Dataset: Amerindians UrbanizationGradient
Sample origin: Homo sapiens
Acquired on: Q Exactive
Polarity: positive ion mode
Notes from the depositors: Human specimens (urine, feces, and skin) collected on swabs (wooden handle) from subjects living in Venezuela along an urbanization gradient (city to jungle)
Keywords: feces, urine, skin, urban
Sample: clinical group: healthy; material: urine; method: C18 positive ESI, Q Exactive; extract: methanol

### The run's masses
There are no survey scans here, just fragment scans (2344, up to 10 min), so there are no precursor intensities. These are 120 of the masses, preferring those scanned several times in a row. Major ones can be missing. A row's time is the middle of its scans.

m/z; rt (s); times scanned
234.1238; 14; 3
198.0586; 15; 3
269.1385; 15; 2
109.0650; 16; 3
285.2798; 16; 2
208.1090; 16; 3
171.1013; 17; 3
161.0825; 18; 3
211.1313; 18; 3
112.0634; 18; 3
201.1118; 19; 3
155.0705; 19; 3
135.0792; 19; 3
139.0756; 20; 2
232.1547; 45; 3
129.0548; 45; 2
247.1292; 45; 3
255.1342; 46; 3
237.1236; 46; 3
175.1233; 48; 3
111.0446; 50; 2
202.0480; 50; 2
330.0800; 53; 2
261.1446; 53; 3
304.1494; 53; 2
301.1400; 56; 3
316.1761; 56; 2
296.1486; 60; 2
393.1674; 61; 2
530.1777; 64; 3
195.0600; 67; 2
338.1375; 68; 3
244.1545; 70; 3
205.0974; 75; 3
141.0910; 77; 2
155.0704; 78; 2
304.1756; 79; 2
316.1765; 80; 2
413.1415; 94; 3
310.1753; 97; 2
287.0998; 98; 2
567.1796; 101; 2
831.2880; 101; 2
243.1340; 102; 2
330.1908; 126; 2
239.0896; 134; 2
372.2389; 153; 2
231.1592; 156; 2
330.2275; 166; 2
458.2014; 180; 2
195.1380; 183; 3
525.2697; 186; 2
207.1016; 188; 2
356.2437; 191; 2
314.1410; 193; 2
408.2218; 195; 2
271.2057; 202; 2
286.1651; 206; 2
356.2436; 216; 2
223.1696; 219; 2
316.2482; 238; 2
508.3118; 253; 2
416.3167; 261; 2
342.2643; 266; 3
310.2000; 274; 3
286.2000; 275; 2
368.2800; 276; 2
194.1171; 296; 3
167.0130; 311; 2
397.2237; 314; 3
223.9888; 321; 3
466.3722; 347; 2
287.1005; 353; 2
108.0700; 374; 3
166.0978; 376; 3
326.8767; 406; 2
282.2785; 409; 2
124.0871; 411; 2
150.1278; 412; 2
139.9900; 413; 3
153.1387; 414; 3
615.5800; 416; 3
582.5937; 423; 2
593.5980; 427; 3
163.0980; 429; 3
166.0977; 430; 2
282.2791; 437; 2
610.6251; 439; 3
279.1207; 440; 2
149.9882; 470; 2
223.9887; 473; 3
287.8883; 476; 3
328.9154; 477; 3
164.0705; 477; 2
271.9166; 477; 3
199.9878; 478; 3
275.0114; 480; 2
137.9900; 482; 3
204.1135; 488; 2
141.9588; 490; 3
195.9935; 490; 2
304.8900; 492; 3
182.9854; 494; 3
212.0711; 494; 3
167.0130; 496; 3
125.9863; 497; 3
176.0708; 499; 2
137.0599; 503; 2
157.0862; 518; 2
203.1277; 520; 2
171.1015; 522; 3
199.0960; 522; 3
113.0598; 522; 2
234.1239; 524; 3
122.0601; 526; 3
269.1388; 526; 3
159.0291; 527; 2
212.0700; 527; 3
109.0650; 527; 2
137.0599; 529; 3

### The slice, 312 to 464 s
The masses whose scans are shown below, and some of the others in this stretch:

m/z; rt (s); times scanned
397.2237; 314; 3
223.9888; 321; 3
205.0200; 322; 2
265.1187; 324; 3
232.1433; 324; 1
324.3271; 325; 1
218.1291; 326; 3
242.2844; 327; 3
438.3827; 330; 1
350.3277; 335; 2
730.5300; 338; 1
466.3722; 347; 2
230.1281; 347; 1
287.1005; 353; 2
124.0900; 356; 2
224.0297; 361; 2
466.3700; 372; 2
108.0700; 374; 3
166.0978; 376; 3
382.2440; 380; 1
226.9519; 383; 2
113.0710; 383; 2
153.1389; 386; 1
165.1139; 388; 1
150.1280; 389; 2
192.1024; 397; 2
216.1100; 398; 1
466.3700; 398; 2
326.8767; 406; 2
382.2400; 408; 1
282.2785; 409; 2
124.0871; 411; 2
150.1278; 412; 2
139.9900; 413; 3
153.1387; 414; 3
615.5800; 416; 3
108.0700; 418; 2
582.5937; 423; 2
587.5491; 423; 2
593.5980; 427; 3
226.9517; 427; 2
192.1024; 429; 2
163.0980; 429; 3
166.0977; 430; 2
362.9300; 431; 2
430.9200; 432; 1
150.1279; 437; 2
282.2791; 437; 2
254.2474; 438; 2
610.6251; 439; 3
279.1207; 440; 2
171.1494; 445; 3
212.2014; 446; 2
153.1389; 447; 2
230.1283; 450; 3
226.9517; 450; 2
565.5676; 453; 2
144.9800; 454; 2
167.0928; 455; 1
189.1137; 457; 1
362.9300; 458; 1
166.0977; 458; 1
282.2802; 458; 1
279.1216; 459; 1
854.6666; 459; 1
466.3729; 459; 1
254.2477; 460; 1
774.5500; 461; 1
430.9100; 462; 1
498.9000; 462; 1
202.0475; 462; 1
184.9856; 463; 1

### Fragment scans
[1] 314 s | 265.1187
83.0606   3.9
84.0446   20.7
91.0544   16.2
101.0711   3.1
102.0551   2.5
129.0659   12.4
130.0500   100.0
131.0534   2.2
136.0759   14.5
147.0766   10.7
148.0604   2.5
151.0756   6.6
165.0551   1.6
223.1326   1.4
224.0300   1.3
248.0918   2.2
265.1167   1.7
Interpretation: [M+H]+ of Phenylacetylglutamine (C13H16N2O4); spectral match. NC(=O)CCC(NC(=O)Cc1ccccc1)C(=O)O No standard was run, so an isomer is possible. Belongs to Organic acids and derivatives / Carboxylic acids and derivatives.
Annotated peaks:
- 265.1167 = C13H17N2O4+ (precursor)
- 248.0918 = C13H14NO4+
- 147.0766 = C5H11N2O3+ (piece *NC(CCC(N)=O)C(=O)O)
- 136.0759 = C8H10NO+ (piece *NC(=O)Cc1ccccc1)
- 130.0500 = C5H8NO3+ (piece *C(CCC(N)=O)C(=O)O)
- 129.0659 = C5H9N2O2+
- 102.0551 = C4H8NO2+
- 101.0711 = C4H9N2O+
- 91.0544 = C7H7+ benzyl/tropylium
- 84.0446 = C4H6NO+
- 83.0606 = C4H7N2+

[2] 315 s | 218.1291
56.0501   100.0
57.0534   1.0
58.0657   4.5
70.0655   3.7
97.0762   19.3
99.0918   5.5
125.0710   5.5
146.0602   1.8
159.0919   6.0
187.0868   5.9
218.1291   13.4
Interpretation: [M+H]+, C12H15N3O, CNc1c(C)n(C)n(-c2ccccc2)c1=O, Noramidopyrine [level 2]. Compound class: Azoles.
Annotated peaks:
- 218.1291 = C12H16N3O+ (precursor)
- 159.0919 = C10H11N2+
- 97.0762 = C5H9N2+
- 70.0655 = C4H8N+
- 58.0657 = C3H8N+
- 56.0501 = C3H6N+

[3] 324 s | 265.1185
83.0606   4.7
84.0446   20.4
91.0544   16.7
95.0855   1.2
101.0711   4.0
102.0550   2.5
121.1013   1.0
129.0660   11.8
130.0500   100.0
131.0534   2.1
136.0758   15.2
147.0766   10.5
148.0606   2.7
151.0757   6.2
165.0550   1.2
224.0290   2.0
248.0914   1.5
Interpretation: [M+H]+ of Phenylacetylglutamine (C13H16N2O4); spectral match. NC(=O)CCC(NC(=O)Cc1ccccc1)C(=O)O. Belongs to Organic acids and derivatives / Carboxylic acids and derivatives.
Annotated peaks:
- 248.0914 = C13H14NO4+
- 147.0766 = C5H11N2O3+ (piece *NC(CCC(N)=O)C(=O)O)
- 136.0758 = C8H10NO+ (piece *NC(=O)Cc1ccccc1)
- 130.0500 = C5H8NO3+ (piece *C(CCC(N)=O)C(=O)O)
- 129.0660 = C5H9N2O2+
- 102.0550 = C4H8NO2+
- 101.0711 = C4H9N2O+
- 91.0544 = C7H7+ benzyl/tropylium
- 84.0446 = C4H6NO+
- 83.0606 = C4H7N2+

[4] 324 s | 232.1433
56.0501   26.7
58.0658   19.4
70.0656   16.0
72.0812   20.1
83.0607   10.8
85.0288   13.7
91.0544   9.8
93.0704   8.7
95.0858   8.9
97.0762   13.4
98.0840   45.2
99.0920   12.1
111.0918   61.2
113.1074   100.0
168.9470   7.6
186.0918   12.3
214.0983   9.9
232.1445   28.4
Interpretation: [M+H]+ of C13H17N3O. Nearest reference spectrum Aminopyrine, Cc1c(N(C)C)c(=O)n(-c2ccccc2)n1C; the fit is partial, so an isomer is as likely. (Organoheterocyclic compounds > Azoles).
Annotated peaks:
- 232.1445 = C13H18N3O+ (precursor)
- 113.1074 = C6H13N2+
- 111.0918 = C6H11N2+
- 99.0920 = C5H11N2+
- 97.0762 = C5H9N2+
- 83.0607 = C4H7N2+
- 72.0812 = C4H10N+
- 70.0656 = C4H8N+
- 58.0658 = C3H8N+
- 56.0501 = C3H6N+

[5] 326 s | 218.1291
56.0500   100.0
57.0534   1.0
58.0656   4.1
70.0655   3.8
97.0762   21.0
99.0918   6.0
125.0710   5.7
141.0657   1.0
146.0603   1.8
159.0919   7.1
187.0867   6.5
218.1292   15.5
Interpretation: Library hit: Noramidopyrine; C12H15N3O; [M+H]+; c1(-n2c(=O)c(NC)c(C)n2C)ccccc1. Class: Organoheterocyclic compounds / Azoles.
Annotated peaks:
- 218.1292 = C12H16N3O+ (precursor)
- 159.0919 = C10H11N2+
- 97.0762 = C5H9N2+
- 70.0655 = C4H8N+
- 58.0656 = C3H8N+
- 56.0500 = C3H6N+

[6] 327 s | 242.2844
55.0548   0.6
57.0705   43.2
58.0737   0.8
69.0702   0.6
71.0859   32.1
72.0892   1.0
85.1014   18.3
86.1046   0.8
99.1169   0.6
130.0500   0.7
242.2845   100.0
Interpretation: Ion formula C16H36N+; adduct and structure open. Class: Organonitrogen compounds.
Annotated peaks:
- 242.2845 = C16H36N+ (precursor)
- 85.1014 = C6H13+
- 71.0859 = C5H11+
- 57.0705 = C4H9+

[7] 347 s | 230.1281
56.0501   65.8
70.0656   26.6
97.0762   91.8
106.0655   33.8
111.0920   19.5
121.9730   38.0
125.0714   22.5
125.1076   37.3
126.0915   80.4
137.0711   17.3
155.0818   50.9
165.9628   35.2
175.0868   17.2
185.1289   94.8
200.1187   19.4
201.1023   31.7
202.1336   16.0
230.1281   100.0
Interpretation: Neutral losses: CO to 202.1336, CH2O to 200.1187. By mass alone: 155.0818 C7H11N2O2+, 137.0711 C7H9N2O+, 126.0915 C7H12NO+, 125.1076 C7H13N2+, 125.0714 C6H9N2O+, 111.0920 C6H11N2+, 106.0655 C7H8N+, 97.0762 C5H9N2+, 70.0656 C4H8N+, 56.0501 C3H6N+. Possible markers: 70.0656 (proline immonium). No confident formula. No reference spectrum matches.

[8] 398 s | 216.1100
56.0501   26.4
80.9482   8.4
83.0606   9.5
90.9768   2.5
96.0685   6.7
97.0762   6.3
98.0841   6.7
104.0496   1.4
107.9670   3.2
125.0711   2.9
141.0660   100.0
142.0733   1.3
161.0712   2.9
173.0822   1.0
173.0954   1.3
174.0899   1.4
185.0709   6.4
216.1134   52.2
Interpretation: Formula candidates: C7H14N5O3+ 0.53. Top candidate: [M+H]+ of C7H13N5O3. Assuming C7H14N5O3+: assigned product ions: 141.0660 C6H9N2O2+, 97.0762 C5H9N2+, 83.0606 C4H7N2+, 56.0501 C3H6N+. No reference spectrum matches.

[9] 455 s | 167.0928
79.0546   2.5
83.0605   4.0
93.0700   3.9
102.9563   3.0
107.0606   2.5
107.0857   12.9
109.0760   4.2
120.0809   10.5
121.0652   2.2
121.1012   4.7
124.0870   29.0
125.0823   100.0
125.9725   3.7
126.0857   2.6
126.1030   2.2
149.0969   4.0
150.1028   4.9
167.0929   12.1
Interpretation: Tentative composition C7H11N4O+.
Annotated peaks:
- 167.0929 = C7H11N4O+ (precursor)
- 125.0823 = C5H9N4+
- 124.0870 = C6H10N3+
- 109.0760 = C6H9N2+
Possible structures for C7H10N4O [M+H]+ (probability):
- 13% CC(=O)Nc1nc(C)nc(C)n1 (in silico)
- 3% CC(=O)Nc1ncc(C)c(N)n1 (in silico)
- 84% something else

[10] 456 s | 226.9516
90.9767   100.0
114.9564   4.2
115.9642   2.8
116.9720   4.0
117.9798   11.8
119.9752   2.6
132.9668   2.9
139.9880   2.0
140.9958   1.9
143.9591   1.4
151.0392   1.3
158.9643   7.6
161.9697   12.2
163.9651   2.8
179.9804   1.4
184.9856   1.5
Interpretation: Likely salt cluster ion.

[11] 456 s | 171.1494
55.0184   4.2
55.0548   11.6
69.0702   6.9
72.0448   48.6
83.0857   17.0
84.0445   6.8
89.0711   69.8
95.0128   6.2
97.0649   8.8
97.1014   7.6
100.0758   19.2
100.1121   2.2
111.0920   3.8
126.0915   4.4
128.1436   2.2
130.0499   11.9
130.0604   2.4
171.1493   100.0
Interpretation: Tentatively 3-Cyclohexyl-1,1-dimethylurea, CN(C)C(=O)NC1CCCCC1 or a related isomer (C9H18N2O, [M+H]+).
Annotated peaks:
- 171.1493 = C9H19N2O+ (precursor)
- 126.0915 = C7H12NO+
- 111.0920 = C6H11N2+
- 100.0758 = C5H10NO+
- 97.1014 = C7H13+
- 97.0649 = C6H9O+
- 89.0711 = C3H9N2O+
- 84.0445 = C4H6NO+
- 83.0857 = C6H11+
- 72.0448 = C3H6NO+
- 69.0702 = C5H9+
- 55.0548 = C4H7+
- 55.0184 = C3H3O+
Possible structures for C9H18N2O [M+H]+ (probability):
- 45% 3-Cyclohexyl-1,1-dimethylurea, CN(C)C(=O)NC1CCCCC1
- 55% something else

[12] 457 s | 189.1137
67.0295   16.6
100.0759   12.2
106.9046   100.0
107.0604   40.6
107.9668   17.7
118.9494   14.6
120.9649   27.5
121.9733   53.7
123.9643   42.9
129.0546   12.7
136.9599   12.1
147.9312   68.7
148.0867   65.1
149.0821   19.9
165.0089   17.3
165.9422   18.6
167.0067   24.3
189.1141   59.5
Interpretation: Tentative composition C10H13N4+. The call may need more than this one scan. Much of the strong signal is not assigned to this ion.

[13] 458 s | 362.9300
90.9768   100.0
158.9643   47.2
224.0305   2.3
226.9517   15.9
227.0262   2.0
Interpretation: Likely salt cluster ion.

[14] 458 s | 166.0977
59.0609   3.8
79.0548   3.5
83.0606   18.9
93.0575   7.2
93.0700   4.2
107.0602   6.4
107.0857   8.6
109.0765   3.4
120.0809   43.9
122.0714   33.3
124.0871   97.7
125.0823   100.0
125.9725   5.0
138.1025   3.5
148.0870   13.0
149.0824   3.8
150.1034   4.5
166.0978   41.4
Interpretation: Likely formula C8H11N3O ([M+H]+, ion C8H12N3O+).
Annotated peaks:
- 166.0978 = C8H12N3O+ (precursor)
- 148.0870 = C8H10N3+
- 124.0871 = C6H10N3+
- 122.0714 = C6H8N3+
- 107.0602 = C6H7N2+
- 93.0700 = C7H9+
- 83.0606 = C4H7N2+
Possible structures for C8H11N3O [M+H]+ (probability):
- 9% N-(2,5-dimethylpyrimidin-4-yl)acetamide, CC(=O)Nc1nc(C)ncc1C (in silico)
- 4% CC(=O)Nc1cnc(C)nc1C (in silico)
- 4% CC(=O)Nc1nc(C)cnc1C (in silico)
- 83% something else

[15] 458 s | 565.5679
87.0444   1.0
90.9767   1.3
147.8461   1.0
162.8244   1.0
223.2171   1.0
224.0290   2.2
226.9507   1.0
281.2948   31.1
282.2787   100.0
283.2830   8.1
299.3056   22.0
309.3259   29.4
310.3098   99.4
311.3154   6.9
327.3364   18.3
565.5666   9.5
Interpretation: Likely N-[2-(hexadecanoylamino)ethyl]octadecanamide, CCCCCCCCCCCCCCCCCC(=O)NCCNC(=O)CCCCCCCCCCCCCCC or a close isomer (C36H72N2O2, [M+H]+). Class: Fatty Acyls.
Annotated peaks:
- 565.5666 = C36H73N2O2+ (precursor)
- 327.3364 = C20H43N2O+
- 310.3098 = C20H40NO+
- 309.3259 = C20H41N2+
- 299.3056 = C18H39N2O+
- 282.2787 = C18H36NO+
- 281.2948 = C18H37N2+

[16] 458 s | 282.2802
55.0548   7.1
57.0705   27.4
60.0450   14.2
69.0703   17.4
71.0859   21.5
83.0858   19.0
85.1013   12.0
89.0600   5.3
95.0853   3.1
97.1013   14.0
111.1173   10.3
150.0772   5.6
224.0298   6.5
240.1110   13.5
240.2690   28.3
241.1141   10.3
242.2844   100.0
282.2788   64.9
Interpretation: Tentative composition C18H36NO+. May be an in-source fragment.
Annotated peaks:
- 282.2788 = C18H36NO+ (precursor)
- 240.2690 = C16H34N+
- 111.1173 = C8H15+
- 97.1013 = C7H13+
- 85.1013 = C6H13+
- 83.0858 = C6H11+
- 71.0859 = C5H11+
- 69.0703 = C5H9+
- 60.0450 = C2H6NO+
- 57.0705 = C4H9+
- 55.0548 = C4H7+

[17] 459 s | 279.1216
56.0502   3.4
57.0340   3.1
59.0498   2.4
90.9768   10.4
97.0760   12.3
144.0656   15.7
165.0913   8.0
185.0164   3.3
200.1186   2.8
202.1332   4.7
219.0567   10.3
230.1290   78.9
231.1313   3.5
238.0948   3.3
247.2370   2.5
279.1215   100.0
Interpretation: By mass alone: 144.0656 C6H10NO3+, 97.0760 C5H9N2+. No confident formula. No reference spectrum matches.

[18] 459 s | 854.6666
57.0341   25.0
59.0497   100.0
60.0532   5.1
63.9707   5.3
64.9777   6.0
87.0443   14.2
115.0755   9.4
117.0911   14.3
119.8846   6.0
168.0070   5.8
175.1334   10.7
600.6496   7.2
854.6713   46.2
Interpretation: Likely the lipid HexCer 41:0;O4 (C47H93NO10, [M+Na]+). This ion alone may not settle the call.
Annotated peaks:
- 854.6713 = C47H93NNaO10+ (precursor)
- 175.1334 = C9H19O3+
- 117.0911 = C6H13O2+
- 115.0755 = C6H11O2+
- 87.0443 = C4H7O2+
- 59.0497 = C3H7O+
- 57.0341 = C3H5O+

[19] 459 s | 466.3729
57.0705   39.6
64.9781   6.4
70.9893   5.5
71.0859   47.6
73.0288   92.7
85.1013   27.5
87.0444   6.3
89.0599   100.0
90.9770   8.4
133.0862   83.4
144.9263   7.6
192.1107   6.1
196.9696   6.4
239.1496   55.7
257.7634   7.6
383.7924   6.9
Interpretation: Likely formula C24H48O7 ([M+NH4]+, ion C24H52NO7+). Class: Carboxylic acids and derivatives. This scan alone may not settle the call.
Annotated peaks:
- 239.1496 = C10H23O6+
- 87.0444 = C4H7O2+
- 85.1013 = C6H13+
- 73.0288 = C3H5O2+
- 71.0859 = C5H11+
- 57.0705 = C4H9+
Possible structures for C24H48O7 [M+NH4]+ (probability):
- 5% CCCCCCCCCCCCCC(=O)OCCOCCOCCOCCOCCO
- 5% CCCCCCCCCCCCCOCCOCCOCCOCCOCCOC=O (in silico)
- 3% CCCCCCCCCCCCOCCOCCOCCOCCOCCOC(C)=O
- 87% something else

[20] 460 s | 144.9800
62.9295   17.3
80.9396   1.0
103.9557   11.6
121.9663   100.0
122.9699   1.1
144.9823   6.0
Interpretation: Likely inorganic or metal-containing ion. This scan alone may not settle the call.

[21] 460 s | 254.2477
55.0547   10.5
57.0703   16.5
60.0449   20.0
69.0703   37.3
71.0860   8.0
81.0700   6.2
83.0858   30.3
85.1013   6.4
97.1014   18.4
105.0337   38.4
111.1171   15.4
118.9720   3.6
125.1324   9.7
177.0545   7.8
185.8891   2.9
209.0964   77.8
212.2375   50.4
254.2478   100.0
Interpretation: Likely formula C16H31NO ([M+H]+, ion C16H32NO+). This scan alone may not settle the call.
Annotated peaks:
- 254.2478 = C16H32NO+ (precursor)
- 212.2375 = C14H30N+
- 125.1324 = C9H17+
- 111.1171 = C8H15+
- 97.1014 = C7H13+
- 85.1013 = C6H13+
- 83.0858 = C6H11+
- 81.0700 = C6H9+
- 71.0860 = C5H11+
- 69.0703 = C5H9+
- 60.0449 = C2H6NO+
- 57.0703 = C4H9+
- 55.0547 = C4H7+

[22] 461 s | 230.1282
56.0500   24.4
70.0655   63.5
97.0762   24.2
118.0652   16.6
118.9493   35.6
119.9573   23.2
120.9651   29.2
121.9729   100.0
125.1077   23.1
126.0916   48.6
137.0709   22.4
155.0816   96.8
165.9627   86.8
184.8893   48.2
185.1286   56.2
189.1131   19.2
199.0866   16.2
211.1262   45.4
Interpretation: Neutral losses: CH5N to 199.0866. By mass alone: 126.0916 C7H12NO+, 125.1077 C7H13N2+, 118.0652 C8H8N+, 97.0762 C5H9N2+, 70.0655 C4H8N+, 56.0500 C3H6N+. Possible markers: 70.0655 (proline immonium). No confident formula. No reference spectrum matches.

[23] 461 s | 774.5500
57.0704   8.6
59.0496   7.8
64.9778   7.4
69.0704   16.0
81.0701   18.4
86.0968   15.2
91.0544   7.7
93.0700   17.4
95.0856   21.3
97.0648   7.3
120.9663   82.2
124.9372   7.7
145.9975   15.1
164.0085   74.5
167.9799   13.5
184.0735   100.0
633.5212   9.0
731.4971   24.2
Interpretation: By mass alone: 95.0856 C7H11+, 93.0700 C7H9+, 91.0544 C7H7+, 86.0968 C5H12N+, 81.0701 C6H9+, 69.0704 C5H9+, 59.0496 C3H7O+, 57.0704 C4H9+. No confident formula. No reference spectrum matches.

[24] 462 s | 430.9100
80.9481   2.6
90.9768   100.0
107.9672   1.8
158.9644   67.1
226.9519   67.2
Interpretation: Likely salt cluster ion.

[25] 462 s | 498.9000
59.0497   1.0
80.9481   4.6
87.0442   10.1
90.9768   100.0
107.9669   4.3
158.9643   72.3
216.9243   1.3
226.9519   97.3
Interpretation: Likely salt cluster ion.

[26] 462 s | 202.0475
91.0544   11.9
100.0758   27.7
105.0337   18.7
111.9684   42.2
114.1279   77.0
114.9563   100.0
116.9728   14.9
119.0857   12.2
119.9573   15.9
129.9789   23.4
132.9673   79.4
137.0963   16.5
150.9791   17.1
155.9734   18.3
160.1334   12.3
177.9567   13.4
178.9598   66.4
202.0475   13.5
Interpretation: Ion formula C9H9NNaO3+; adduct and structure open. This ion alone may not settle the call. Much of the strong signal is not assigned to this ion.

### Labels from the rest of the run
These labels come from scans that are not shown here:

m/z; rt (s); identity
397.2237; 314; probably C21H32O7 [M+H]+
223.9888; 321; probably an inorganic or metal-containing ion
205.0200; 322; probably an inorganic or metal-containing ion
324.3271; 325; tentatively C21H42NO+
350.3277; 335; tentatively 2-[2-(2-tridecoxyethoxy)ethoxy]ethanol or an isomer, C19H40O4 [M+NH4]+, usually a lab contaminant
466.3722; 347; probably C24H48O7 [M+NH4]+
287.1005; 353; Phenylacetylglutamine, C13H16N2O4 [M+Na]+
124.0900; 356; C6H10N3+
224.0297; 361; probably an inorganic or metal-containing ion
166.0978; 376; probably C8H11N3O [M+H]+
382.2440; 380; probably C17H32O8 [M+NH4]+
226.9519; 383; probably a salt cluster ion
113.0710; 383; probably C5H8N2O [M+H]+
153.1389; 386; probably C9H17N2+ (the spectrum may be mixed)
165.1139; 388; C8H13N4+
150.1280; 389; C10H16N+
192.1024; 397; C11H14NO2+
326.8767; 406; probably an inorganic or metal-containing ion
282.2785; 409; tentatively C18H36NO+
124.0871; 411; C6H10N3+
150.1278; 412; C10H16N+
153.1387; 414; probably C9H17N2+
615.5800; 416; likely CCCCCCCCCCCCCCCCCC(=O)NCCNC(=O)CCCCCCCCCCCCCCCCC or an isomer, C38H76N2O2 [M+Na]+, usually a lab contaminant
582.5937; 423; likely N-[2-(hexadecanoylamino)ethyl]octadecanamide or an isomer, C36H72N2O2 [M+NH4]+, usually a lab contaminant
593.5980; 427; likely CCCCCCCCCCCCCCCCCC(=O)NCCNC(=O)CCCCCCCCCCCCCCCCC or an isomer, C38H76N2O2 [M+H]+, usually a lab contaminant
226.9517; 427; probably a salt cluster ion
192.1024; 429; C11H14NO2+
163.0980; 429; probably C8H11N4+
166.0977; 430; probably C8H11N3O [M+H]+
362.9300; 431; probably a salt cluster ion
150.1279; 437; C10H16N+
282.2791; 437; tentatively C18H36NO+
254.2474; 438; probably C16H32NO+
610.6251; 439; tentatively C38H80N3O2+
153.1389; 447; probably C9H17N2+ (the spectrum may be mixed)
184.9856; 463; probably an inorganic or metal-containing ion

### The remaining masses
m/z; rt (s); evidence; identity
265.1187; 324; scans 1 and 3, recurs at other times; putatively Phenylacetylglutamine, C13H16N2O4 [M+H]+ (perhaps background, or a peak's tail)
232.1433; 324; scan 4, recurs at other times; tentatively Aminopyrine or an isomer, C13H17N3O [M+H]+ (perhaps background, or a peak's tail)
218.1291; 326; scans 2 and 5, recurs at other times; putatively Noramidopyrine, C12H15N3O [M+H]+ (perhaps background, or a peak's tail)
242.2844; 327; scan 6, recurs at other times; C16H36N+ (perhaps background, or a peak's tail)
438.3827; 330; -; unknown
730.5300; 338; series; probably an ethoxylated polymer, in a series 44.026 Da apart in neutral mass
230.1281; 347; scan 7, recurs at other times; unknown (perhaps background, or a peak's tail)
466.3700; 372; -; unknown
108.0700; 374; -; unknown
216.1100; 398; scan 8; unknown
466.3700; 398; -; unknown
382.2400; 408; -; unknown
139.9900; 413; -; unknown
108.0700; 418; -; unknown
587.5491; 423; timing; probably [M+Na]+ of the molecule that gives 582.5937 (likely N-[2-(hexadecanoylamino)ethyl]octadecanamide or an isomer), usually a lab contaminant
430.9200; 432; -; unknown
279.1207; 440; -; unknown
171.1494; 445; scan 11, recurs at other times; tentatively 3-Cyclohexyl-1,1-dimethylurea or an isomer, C9H18N2O [M+H]+ (perhaps background, or a peak's tail)
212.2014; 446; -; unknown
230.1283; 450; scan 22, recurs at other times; unknown (perhaps background, or a peak's tail)
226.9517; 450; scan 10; probably a salt cluster ion
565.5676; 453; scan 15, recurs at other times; likely N-[2-(hexadecanoylamino)ethyl]octadecanamide or an isomer, C36H72N2O2 [M+H]+, usually a lab contaminant (perhaps background, or a peak's tail)
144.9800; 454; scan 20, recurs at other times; probably an inorganic or metal-containing ion (perhaps background, or a peak's tail)
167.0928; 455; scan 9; tentatively C7H11N4O+
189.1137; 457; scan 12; tentatively C10H13N4+ (the spectrum may be mixed)
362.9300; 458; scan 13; probably a salt cluster ion
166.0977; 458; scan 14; probably C8H11N3O [M+H]+
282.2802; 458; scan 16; tentatively C18H36NO+
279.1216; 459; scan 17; unknown
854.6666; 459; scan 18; likely HexCer 41:0;O4, C47H93NO10 [M+Na]+
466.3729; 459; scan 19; probably C24H48O7 [M+NH4]+
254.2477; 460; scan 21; probably C16H31NO [M+H]+
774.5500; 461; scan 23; unknown
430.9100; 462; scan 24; probably a salt cluster ion
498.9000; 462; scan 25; probably a salt cluster ion
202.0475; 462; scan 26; probably C9H9NNaO3+ (the spectrum may be mixed)

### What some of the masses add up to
- At 423 s, 2 masses probably come from one molecule, likely N-[2-(hexadecanoylamino)ethyl]octadecanamide or an isomer (C36H72N2O2), usually a lab contaminant: 582.5937 [M+NH4]+ and 587.5491 [M+Na]+.